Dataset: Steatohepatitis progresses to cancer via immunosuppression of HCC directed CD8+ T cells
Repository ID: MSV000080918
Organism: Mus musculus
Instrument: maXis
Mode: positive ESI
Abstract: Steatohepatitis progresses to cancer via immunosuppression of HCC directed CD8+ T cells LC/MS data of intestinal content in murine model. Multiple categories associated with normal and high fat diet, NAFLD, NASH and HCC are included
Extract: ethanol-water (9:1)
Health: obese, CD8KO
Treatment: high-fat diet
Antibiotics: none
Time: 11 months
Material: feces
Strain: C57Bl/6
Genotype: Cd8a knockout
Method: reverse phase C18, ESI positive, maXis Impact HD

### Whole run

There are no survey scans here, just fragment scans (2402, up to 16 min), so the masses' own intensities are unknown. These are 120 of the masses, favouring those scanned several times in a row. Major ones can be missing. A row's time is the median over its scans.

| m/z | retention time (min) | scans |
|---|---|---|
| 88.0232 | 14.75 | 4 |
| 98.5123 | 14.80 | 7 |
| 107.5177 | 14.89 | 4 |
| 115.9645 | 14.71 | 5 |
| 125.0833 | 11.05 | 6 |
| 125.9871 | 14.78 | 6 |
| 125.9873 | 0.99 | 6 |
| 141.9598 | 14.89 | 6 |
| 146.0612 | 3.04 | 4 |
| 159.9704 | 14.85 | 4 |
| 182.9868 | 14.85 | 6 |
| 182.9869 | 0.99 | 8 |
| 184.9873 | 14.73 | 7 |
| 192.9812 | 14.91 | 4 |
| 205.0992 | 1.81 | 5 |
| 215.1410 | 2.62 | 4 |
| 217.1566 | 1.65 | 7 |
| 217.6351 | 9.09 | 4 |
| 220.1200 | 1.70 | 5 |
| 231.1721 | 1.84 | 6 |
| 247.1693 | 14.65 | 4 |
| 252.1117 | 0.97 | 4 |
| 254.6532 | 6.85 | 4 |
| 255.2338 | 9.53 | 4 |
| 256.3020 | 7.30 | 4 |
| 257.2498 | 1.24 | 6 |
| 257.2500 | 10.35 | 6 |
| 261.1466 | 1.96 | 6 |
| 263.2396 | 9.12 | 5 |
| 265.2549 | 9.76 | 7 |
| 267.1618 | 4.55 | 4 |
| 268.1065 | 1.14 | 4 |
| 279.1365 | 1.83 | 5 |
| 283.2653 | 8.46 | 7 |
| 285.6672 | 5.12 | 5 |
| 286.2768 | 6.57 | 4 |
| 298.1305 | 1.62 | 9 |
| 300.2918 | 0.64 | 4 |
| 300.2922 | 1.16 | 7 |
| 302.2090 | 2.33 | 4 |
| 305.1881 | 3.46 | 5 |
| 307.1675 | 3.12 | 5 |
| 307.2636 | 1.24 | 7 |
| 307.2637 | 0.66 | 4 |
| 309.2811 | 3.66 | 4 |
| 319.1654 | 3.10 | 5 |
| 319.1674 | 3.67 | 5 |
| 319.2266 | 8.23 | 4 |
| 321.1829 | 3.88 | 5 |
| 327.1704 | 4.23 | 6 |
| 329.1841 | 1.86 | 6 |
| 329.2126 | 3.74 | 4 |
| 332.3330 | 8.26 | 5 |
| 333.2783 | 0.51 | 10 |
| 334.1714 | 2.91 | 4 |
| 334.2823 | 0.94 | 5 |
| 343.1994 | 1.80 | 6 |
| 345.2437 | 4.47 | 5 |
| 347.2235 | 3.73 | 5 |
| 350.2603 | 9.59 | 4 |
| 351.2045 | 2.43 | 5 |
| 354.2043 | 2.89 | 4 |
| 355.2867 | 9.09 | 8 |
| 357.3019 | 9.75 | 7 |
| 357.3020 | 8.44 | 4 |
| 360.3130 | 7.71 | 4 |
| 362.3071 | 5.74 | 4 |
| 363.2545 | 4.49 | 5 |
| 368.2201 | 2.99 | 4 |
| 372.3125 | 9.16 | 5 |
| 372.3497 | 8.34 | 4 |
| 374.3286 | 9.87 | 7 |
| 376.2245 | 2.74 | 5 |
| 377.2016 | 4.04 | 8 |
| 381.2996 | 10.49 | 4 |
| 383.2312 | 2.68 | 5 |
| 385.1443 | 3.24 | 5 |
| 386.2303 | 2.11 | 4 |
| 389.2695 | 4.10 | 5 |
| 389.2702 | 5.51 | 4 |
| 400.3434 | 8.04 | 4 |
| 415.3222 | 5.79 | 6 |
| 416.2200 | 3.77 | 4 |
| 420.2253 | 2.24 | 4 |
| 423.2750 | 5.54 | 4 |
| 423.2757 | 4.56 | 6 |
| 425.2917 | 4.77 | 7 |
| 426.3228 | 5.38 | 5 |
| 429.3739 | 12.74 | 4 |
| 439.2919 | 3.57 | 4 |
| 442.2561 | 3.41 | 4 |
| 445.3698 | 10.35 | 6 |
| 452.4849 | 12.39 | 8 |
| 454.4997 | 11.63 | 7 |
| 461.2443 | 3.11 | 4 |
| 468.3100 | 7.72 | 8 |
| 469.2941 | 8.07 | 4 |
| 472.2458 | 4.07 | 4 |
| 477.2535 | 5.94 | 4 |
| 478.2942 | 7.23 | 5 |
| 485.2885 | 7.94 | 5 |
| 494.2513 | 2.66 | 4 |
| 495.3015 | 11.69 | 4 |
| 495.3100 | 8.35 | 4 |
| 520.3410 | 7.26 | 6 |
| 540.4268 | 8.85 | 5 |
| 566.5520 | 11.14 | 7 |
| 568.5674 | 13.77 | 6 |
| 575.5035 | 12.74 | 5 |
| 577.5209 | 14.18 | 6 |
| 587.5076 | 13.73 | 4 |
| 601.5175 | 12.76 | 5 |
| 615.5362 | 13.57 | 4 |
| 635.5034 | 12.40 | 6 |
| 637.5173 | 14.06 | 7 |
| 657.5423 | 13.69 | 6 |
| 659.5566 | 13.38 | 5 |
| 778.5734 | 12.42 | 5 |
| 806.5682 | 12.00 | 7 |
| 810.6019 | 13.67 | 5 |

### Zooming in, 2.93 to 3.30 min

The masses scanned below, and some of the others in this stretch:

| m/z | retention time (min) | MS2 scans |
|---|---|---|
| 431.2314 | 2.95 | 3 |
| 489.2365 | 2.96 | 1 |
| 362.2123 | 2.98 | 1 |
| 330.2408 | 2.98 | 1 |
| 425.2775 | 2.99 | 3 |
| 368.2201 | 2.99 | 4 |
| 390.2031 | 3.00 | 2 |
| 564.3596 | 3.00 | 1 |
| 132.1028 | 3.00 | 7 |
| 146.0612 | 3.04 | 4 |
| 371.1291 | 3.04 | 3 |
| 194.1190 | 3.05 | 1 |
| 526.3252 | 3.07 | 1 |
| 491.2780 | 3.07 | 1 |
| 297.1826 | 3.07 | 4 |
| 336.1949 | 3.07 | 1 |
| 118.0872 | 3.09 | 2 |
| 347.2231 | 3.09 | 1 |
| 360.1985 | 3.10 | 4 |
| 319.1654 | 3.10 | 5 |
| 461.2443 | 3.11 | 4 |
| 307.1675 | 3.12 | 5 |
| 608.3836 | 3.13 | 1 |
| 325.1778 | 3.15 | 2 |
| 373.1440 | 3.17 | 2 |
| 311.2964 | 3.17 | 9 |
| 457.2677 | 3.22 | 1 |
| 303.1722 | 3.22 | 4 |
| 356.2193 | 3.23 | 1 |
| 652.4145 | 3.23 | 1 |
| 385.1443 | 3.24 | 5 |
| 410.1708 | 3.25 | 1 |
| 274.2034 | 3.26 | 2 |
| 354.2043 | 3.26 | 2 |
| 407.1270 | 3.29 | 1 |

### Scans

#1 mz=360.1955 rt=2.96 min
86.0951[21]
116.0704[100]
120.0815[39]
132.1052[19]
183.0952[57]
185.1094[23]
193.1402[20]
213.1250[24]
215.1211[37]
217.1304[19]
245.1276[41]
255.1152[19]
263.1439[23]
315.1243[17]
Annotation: Ion C16H30N3O4S+, likely [M+H]+ of C16H29N3O4S; structure open. A better scan would help confirm this. (p = 0.84).
Peak formulas, by exact mass:
m/z 86.0951 C5H12N+
m/z 116.0704 C5H10NO2+
m/z 120.0815 C8H10N+
m/z 183.0952 C9H15N2S+
m/z 185.1094 C12H13N2+
m/z 193.1402 C8H21N2OS+
m/z 213.1250 C10H17N2O3+
m/z 245.1276 C14H17N2O2+
m/z 255.1152 C12H19N2O2S+
m/z 263.1439 C11H23N2O3S+

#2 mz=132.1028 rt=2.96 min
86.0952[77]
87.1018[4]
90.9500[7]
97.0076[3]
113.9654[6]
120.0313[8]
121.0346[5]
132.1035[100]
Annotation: Ion C6H14NO2+, likely [M+H]+ of C6H13NO2; structure open. A better scan would help confirm this. (p = 0.84).
Peak formulas, by exact mass:
m/z 86.0952 C5H12N+
m/z 132.1035 precursor
Chance of each structure for C6H13NO2 [M+H]+:
Isoleucine, CCC(C)C(N)C(=O)O (0.24)
Leucine, CC(C)CC(N)C(=O)O (0.03)
other (0.73)

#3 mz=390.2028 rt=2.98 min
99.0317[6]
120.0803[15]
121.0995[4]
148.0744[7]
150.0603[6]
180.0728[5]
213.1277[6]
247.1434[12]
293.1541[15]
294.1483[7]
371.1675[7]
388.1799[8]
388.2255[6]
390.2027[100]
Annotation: Tentative composition C18H29N3NaO5+. This ion alone may not settle the call. (p = 0.74).
Peak formulas, by exact mass:
m/z 148.0744 C7H11NNaO+
m/z 390.2027 precursor

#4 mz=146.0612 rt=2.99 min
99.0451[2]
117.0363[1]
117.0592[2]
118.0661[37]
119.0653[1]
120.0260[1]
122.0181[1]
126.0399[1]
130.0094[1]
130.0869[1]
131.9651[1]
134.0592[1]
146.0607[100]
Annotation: Tentative composition C9H8NO+. A better scan would help confirm this. (p = 0.83).
Peak formulas, by exact mass:
m/z 118.0661 C8H8N+
m/z 146.0607 precursor

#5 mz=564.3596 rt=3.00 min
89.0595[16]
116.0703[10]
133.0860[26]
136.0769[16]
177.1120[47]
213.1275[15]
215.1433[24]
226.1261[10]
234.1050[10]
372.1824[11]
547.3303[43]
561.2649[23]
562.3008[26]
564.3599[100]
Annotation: Tentative composition C24H54NO13+. (p = 0.74).
Peak formulas, by exact mass:
m/z 89.0595 C4H9O2+
m/z 133.0860 C6H13O3+
m/z 177.1120 C8H17O4+
m/z 213.1275 C15H17O+
m/z 215.1433 C15H19O+
m/z 226.1261 C15H16NO+
m/z 547.3303 C24H51O13+
m/z 564.3599 precursor

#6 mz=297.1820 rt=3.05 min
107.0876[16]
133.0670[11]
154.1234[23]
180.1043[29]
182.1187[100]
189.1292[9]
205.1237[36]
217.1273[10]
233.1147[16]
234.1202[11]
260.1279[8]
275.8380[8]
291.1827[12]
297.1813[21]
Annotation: Ion C15H25N2O4+, likely [M+H]+ of C15H24N2O4; structure open. A better scan would help confirm this. (p = 0.77).
Peak formulas, by exact mass:
m/z 107.0876 C8H11+
m/z 133.0670 C9H9O+
m/z 154.1234 C9H16NO+
m/z 180.1043 C10H14NO2+
m/z 182.1187 C10H16NO2+
m/z 189.1292 C13H17O+
m/z 205.1237 C13H17O2+
m/z 297.1813 precursor

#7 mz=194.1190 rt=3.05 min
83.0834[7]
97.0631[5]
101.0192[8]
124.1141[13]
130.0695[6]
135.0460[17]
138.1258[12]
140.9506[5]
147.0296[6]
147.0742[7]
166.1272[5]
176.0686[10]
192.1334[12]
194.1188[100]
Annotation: Tentative composition C11H16NO2+. A better scan would help confirm this.

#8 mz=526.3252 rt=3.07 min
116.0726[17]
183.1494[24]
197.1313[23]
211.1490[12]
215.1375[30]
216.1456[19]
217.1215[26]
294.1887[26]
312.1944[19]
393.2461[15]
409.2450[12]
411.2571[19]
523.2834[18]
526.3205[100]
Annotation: Ion C25H44N5O7+, likely [M+H]+ of C25H43N5O7; structure open. A better scan would help confirm this. (p = 0.87).
Peak formulas, by exact mass:
m/z 116.0726 C5H10NO2+
m/z 183.1494 C10H19N2O+
m/z 211.1490 C16H19+
m/z 216.1456 C8H18N5O2+
m/z 312.1944 C15H26N3O4+
m/z 409.2450 C20H33N4O5+
m/z 526.3205 precursor

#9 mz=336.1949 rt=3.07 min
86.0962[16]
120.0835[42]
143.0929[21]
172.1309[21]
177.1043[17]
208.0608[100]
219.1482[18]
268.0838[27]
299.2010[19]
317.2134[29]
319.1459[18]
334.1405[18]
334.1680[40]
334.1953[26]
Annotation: Tentative composition C17H26N3O4+. A better scan would help confirm this. Some main peaks are unassigned, so the spectrum may be mixed.

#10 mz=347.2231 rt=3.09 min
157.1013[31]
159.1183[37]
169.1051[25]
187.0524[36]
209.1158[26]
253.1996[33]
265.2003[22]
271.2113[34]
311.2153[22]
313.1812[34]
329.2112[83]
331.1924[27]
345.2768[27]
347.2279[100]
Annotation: Tentative composition C21H31O4+.

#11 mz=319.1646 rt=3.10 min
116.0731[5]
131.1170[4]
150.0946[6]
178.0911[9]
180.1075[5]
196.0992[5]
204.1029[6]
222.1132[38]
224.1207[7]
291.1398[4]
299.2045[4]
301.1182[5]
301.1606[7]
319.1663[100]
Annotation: Elutes with scan 6, and together they fit one molecule, C15H24N2O4, as [M+H]+ there and [M+Na]+ here. From this scan alone: Tentative composition C17H23N2O4+. A better scan would help confirm this. (p = 0.78).
Peak formulas, by exact mass:
m/z 116.0731 C5H10NO2+
m/z 131.1170 C6H15N2O+
m/z 196.0992 C10H14NO3+
m/z 204.1029 C12H14NO2+
m/z 222.1132 C12H16NO3+
m/z 319.1663 precursor

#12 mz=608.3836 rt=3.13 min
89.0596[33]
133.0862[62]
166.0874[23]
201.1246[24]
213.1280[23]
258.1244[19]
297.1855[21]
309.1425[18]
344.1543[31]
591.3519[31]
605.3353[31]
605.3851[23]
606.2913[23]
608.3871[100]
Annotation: Tentative composition C26H58NO14+. A better scan would help confirm this. (p = 0.81).
Peak formulas, by exact mass:
m/z 89.0596 C4H9O2+
m/z 133.0862 C6H13O3+
m/z 166.0874 C9H12NO2+
m/z 213.1280 C15H17O+
m/z 297.1855 C20H25O2+
m/z 608.3871 precursor

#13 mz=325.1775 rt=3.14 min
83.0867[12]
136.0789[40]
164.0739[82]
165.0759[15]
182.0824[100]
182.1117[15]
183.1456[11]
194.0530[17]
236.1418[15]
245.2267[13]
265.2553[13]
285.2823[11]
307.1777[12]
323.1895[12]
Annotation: Tentative composition C16H25N2O5+. A better scan would help confirm this.

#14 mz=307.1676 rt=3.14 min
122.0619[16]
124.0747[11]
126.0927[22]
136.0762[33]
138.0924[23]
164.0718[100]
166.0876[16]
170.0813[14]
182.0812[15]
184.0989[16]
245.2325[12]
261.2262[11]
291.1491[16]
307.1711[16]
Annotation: Tentative composition C16H23N2O4+. A better scan would help confirm this. (p = 0.68).
Peak formulas, by exact mass:
m/z 122.0619 C7H8NO+
m/z 124.0747 C7H10NO+
m/z 126.0927 C7H12NO+
m/z 136.0762 C8H10NO+
m/z 138.0924 C8H12NO+
m/z 164.0718 C9H10NO2+
m/z 166.0876 C9H12NO2+
m/z 170.0813 C8H12NO3+
m/z 182.0812 C9H12NO3+
m/z 184.0989 C9H14NO3+

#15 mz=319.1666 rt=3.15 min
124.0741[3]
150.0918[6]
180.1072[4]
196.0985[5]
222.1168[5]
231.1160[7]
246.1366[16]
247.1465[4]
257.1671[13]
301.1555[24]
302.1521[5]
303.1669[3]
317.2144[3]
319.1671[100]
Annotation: Comes out with scan 6, and the two masses fit one molecule, C15H24N2O4, as [M+H]+ there and [M+Na]+ here. From this scan alone: Tentative composition C17H23N2O4+. A better scan would help confirm this. (p = 0.72).
Peak formulas, by exact mass:
m/z 150.0918 C9H12NO+
m/z 196.0985 C10H14NO3+
m/z 231.1160 C13H15N2O2+
m/z 247.1465 C14H19N2O2+
m/z 257.1671 C16H21N2O+
m/z 301.1555 C17H21N2O3+
m/z 319.1671 precursor

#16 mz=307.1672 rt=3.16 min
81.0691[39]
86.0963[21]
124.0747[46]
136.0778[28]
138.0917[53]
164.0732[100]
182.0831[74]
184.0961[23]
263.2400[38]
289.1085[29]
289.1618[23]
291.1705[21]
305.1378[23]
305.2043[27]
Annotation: Ion C16H23N2O4+, likely [M+H]+ of C16H22N2O4; structure open. A better scan would help confirm this. (p = 0.74).
Peak formulas, by exact mass:
m/z 81.0691 C6H9+
m/z 86.0963 C5H12N+
m/z 124.0747 C7H10NO+
m/z 136.0778 C8H10NO+
m/z 138.0917 C8H12NO+
m/z 164.0732 C9H10NO2+
m/z 182.0831 C9H12NO3+
m/z 184.0961 C9H14NO3+

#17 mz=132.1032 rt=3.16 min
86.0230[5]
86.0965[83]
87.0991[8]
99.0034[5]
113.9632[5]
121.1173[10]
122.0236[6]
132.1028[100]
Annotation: Ion C6H14NO2+, likely [M+H]+ of C6H13NO2; structure open. A better scan would help confirm this. (p = 0.81).
Peak formulas, by exact mass:
m/z 86.0965 C5H12N+
m/z 132.1028 precursor
Chance of each structure for C6H13NO2 [M+H]+:
Isoleucine, CCC(C)C(N)C(=O)O (0.24)
Leucine, CC(C)CC(N)C(=O)O (0.04)
other (0.72)

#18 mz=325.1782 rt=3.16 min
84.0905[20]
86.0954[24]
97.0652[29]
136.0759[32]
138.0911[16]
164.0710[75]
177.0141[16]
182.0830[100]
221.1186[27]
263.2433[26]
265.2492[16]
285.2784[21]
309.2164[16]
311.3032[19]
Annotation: Ion C16H25N2O5+, likely [M+H]+ of C16H24N2O5; structure open. A better scan would help confirm this. (p = 0.71).
Peak formulas, by exact mass:
m/z 86.0954 C5H12N+
m/z 97.0652 C6H9O+
m/z 136.0759 C8H10NO+
m/z 138.0911 C8H12NO+
m/z 164.0710 C9H10NO2+
m/z 182.0830 C9H12NO3+
m/z 221.1186 C13H17O3+

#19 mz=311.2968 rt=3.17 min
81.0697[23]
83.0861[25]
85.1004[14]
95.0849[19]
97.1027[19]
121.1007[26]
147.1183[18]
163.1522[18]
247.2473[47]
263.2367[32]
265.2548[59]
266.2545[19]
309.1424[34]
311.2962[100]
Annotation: Ion C20H39O2+, likely [M+H]+ of C20H38O2; structure open. (p = 0.74).
Peak formulas, by exact mass:
m/z 81.0697 C6H9+
m/z 83.0861 C6H11+
m/z 85.1004 C6H13+
m/z 95.0849 C7H11+
m/z 97.1027 C7H13+
m/z 121.1007 C9H13+
m/z 147.1183 C11H15+
m/z 263.2367 C18H31O+
m/z 265.2548 C18H33O+
m/z 311.2962 precursor

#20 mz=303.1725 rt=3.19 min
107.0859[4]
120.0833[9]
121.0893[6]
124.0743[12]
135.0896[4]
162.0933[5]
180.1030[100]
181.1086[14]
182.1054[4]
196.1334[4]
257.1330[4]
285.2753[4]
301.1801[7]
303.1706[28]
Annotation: Ion C17H23N2O3+, likely [M+H]+ of C17H22N2O3; structure open. A better scan would help confirm this. (p = 0.72).
Peak formulas, by exact mass:
m/z 162.0933 C10H12NO+
m/z 180.1030 C10H14NO2+
m/z 196.1334 C11H18NO2+
m/z 303.1706 precursor

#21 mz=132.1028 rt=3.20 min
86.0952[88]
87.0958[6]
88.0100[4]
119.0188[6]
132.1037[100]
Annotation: Ion C6H14NO2+, likely [M+H]+ of C6H13NO2; structure open. (p = 0.81).
Peak formulas, by exact mass:
m/z 86.0952 C5H12N+
m/z 132.1037 precursor
Chance of each structure for C6H13NO2 [M+H]+:
Leucine, CC(C)CC(N)C(=O)O (0.34)
Isoleucine, CCC(C)C(N)C(=O)O (0.04)
other (0.62)

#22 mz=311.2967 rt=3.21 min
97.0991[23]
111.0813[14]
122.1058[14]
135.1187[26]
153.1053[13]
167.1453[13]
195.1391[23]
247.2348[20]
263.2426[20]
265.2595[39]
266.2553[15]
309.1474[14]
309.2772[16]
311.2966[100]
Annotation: Tentative composition C20H39O2+. A better scan would help confirm this.

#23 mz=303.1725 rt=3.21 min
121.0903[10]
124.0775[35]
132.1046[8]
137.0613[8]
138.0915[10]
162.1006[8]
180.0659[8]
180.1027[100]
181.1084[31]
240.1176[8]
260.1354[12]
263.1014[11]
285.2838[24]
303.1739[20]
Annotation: Ion C17H23N2O3+, likely [M+H]+ of C17H22N2O3; structure open. A better scan would help confirm this. (p = 0.74).
Peak formulas, by exact mass:
m/z 124.0775 C7H10NO+
m/z 137.0613 C8H9O2+
m/z 138.0915 C8H12NO+
m/z 180.0659 C9H10NO3+
m/z 180.1027 C10H14NO2+
m/z 303.1739 precursor

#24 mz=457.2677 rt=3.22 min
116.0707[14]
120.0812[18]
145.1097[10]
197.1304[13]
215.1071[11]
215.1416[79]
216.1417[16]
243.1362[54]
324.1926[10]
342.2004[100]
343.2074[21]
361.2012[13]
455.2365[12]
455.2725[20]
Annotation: Tentative composition C21H37N4O7+. A better scan would help confirm this. (p = 0.78).
Peak formulas, by exact mass:
m/z 116.0707 C5H10NO2+
m/z 120.0812 C8H10N+
m/z 145.1097 C5H13N4O+
m/z 197.1304 C10H17N2O2+
m/z 215.1071 C14H15O2+
m/z 216.1417 C14H18NO+
m/z 243.1362 C11H19N2O4+
m/z 324.1926 C16H26N3O4+
m/z 342.2004 C16H28N3O5+
m/z 343.2074 C20H27N2O3+
m/z 361.2012 C16H29N2O7+

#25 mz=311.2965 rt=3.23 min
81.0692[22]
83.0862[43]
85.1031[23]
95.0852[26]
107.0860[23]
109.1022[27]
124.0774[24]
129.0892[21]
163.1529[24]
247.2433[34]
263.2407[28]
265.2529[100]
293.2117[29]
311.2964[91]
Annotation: Likely the lipid FA 18:1 ethyl ester (C20H38O2, [M+H]+). (p = 0.88).
Peak formulas, by exact mass:
m/z 81.0692 C6H9+
m/z 83.0862 C6H11+
m/z 85.1031 C6H13+
m/z 95.0852 C7H11+
m/z 107.0860 C8H11+
m/z 109.1022 C8H13+
m/z 247.2433 C18H31+
m/z 263.2407 C18H31O+
m/z 265.2529 C18H33O+
m/z 311.2964 precursor

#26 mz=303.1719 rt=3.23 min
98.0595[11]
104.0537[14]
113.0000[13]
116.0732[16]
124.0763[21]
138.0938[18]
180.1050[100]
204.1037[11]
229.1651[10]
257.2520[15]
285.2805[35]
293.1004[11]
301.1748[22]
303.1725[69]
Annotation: Tentative composition C17H23N2O3+. A better scan would help confirm this. Some main peaks are unassigned, so the spectrum may be mixed.

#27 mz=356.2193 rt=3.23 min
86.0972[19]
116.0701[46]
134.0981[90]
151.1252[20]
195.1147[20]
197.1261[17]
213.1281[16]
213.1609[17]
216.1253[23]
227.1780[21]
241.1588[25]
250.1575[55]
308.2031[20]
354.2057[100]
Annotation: Tentative composition C17H30N3O5+. A better scan would help confirm this. (p = 0.78).
Peak formulas, by exact mass:
m/z 86.0972 C5H12N+
m/z 116.0701 C5H10NO2+
m/z 134.0981 C9H12N+
m/z 151.1252 C9H15N2+
m/z 195.1147 C10H15N2O2+
m/z 213.1281 C15H17O+
m/z 213.1609 C11H21N2O2+
m/z 216.1253 C10H18NO4+
m/z 227.1780 C12H23N2O2+
m/z 250.1575 C13H20N3O2+

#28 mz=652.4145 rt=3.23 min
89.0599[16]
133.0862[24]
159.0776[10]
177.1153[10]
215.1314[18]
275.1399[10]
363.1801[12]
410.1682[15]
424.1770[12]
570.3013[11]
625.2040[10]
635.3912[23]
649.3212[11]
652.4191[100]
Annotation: Tentative composition C28H62NO15+. A better scan would help confirm this.

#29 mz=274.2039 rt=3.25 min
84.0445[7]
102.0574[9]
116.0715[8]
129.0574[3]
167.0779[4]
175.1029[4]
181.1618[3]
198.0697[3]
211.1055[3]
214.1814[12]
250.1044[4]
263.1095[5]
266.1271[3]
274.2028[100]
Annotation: Tentative composition C14H28NO4+. A better scan would help confirm this.

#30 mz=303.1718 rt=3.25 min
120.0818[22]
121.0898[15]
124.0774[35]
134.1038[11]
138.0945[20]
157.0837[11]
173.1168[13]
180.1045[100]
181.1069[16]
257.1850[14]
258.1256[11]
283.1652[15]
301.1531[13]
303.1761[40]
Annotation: Tentative composition C17H23N2O3+. A better scan would help confirm this. (p = 0.76).
Peak formulas, by exact mass:
m/z 120.0818 C8H10N+
m/z 124.0774 C7H10NO+
m/z 173.1168 C9H17O3+
m/z 180.1045 C10H14NO2+

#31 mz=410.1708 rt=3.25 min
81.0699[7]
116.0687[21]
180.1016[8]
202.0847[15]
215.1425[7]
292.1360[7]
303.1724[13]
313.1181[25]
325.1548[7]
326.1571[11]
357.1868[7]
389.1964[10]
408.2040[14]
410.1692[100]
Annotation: Tentative composition C20H25N3NaO5+. This ion alone may not settle the call. (p = 0.73).
Peak formulas, by exact mass:
m/z 81.0699 C6H9+
m/z 292.1360 C19H18NO2+
m/z 357.1868 C20H25N2O4+
m/z 410.1692 precursor

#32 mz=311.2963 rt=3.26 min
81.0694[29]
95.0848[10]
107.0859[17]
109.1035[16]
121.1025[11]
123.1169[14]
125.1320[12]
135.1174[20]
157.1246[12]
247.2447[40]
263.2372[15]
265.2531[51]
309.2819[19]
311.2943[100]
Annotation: Likely the lipid FA 18:1 ethyl ester (C20H38O2, [M+H]+). (p = 0.74).
Peak formulas, by exact mass:
m/z 81.0694 C6H9+
m/z 95.0848 C7H11+
m/z 107.0859 C8H11+
m/z 109.1035 C8H13+
m/z 121.1025 C9H13+
m/z 123.1169 C9H15+
m/z 125.1320 C9H17+
m/z 135.1174 C10H15+
m/z 157.1246 C9H17O2+
m/z 247.2447 C18H31+
m/z 263.2372 C18H31O+
m/z 265.2531 C18H33O+
m/z 311.2943 precursor

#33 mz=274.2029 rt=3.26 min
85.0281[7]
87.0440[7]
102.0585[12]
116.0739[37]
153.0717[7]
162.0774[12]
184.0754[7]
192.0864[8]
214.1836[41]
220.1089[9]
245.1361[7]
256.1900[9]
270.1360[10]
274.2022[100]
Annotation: Tentative composition C14H28NO4+. A better scan would help confirm this.

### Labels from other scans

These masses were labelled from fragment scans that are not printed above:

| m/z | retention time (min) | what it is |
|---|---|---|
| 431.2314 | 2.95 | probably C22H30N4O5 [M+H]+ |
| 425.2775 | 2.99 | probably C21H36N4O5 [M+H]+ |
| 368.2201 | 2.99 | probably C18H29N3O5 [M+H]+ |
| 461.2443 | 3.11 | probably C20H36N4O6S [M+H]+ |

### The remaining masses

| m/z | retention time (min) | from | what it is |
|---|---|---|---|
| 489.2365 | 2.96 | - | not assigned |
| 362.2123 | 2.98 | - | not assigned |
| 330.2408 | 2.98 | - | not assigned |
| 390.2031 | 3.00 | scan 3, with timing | probably [M+Na]+ of the molecule that gives 368.2201 (C18H29N3O5) |
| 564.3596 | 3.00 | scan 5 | tentatively C24H54NO13+ |
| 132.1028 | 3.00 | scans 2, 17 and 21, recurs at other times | probably C6H13NO2 [M+H]+ (perhaps background, or a peak's tail) |
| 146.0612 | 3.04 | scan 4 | tentatively C9H8NO+ |
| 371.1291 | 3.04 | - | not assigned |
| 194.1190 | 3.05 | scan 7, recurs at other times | tentatively C11H16NO2+ (perhaps background, or a peak's tail) |
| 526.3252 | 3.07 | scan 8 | probably C25H43N5O7 [M+H]+ |
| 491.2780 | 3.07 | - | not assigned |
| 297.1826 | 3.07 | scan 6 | probably C15H24N2O4 [M+H]+ |
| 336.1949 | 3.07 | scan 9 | tentatively C17H26N3O4+ (the spectrum may be mixed) |
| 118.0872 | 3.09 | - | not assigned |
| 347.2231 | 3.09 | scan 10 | tentatively C21H31O4+ |
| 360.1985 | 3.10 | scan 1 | probably C16H29N3O4S [M+H]+ |
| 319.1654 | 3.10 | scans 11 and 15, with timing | tentatively C17H23N2O4+, though it may just be [M+Na]+ of the molecule that gives 297.1826 (C15H24N2O4) |
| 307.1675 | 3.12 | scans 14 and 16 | probably C16H22N2O4 [M+H]+ |
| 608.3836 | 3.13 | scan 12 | tentatively C26H58NO14+ |
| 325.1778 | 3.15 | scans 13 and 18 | probably C16H24N2O5 [M+H]+ |
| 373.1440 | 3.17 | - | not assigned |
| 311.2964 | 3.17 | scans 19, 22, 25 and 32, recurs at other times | likely FA 18:1 ethyl ester, C20H38O2 [M+H]+ (perhaps background, or a peak's tail) |
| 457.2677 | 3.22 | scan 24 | tentatively C21H37N4O7+ |
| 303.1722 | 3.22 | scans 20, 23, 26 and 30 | probably C17H22N2O3 [M+H]+ |
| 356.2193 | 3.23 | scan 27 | tentatively C17H30N3O5+ |
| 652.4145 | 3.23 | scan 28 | tentatively C28H62NO15+ |
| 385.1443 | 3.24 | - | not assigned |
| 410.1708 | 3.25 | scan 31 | tentatively C20H25N3NaO5+ |
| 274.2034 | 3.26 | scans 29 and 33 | tentatively C14H28NO4+ |
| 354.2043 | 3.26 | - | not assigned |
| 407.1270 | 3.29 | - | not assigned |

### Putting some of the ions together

- At 2.99 min, 2 masses probably come from one molecule, C18H29N3O5: 368.2201 [M+H]+ and 390.2031 [M+Na]+.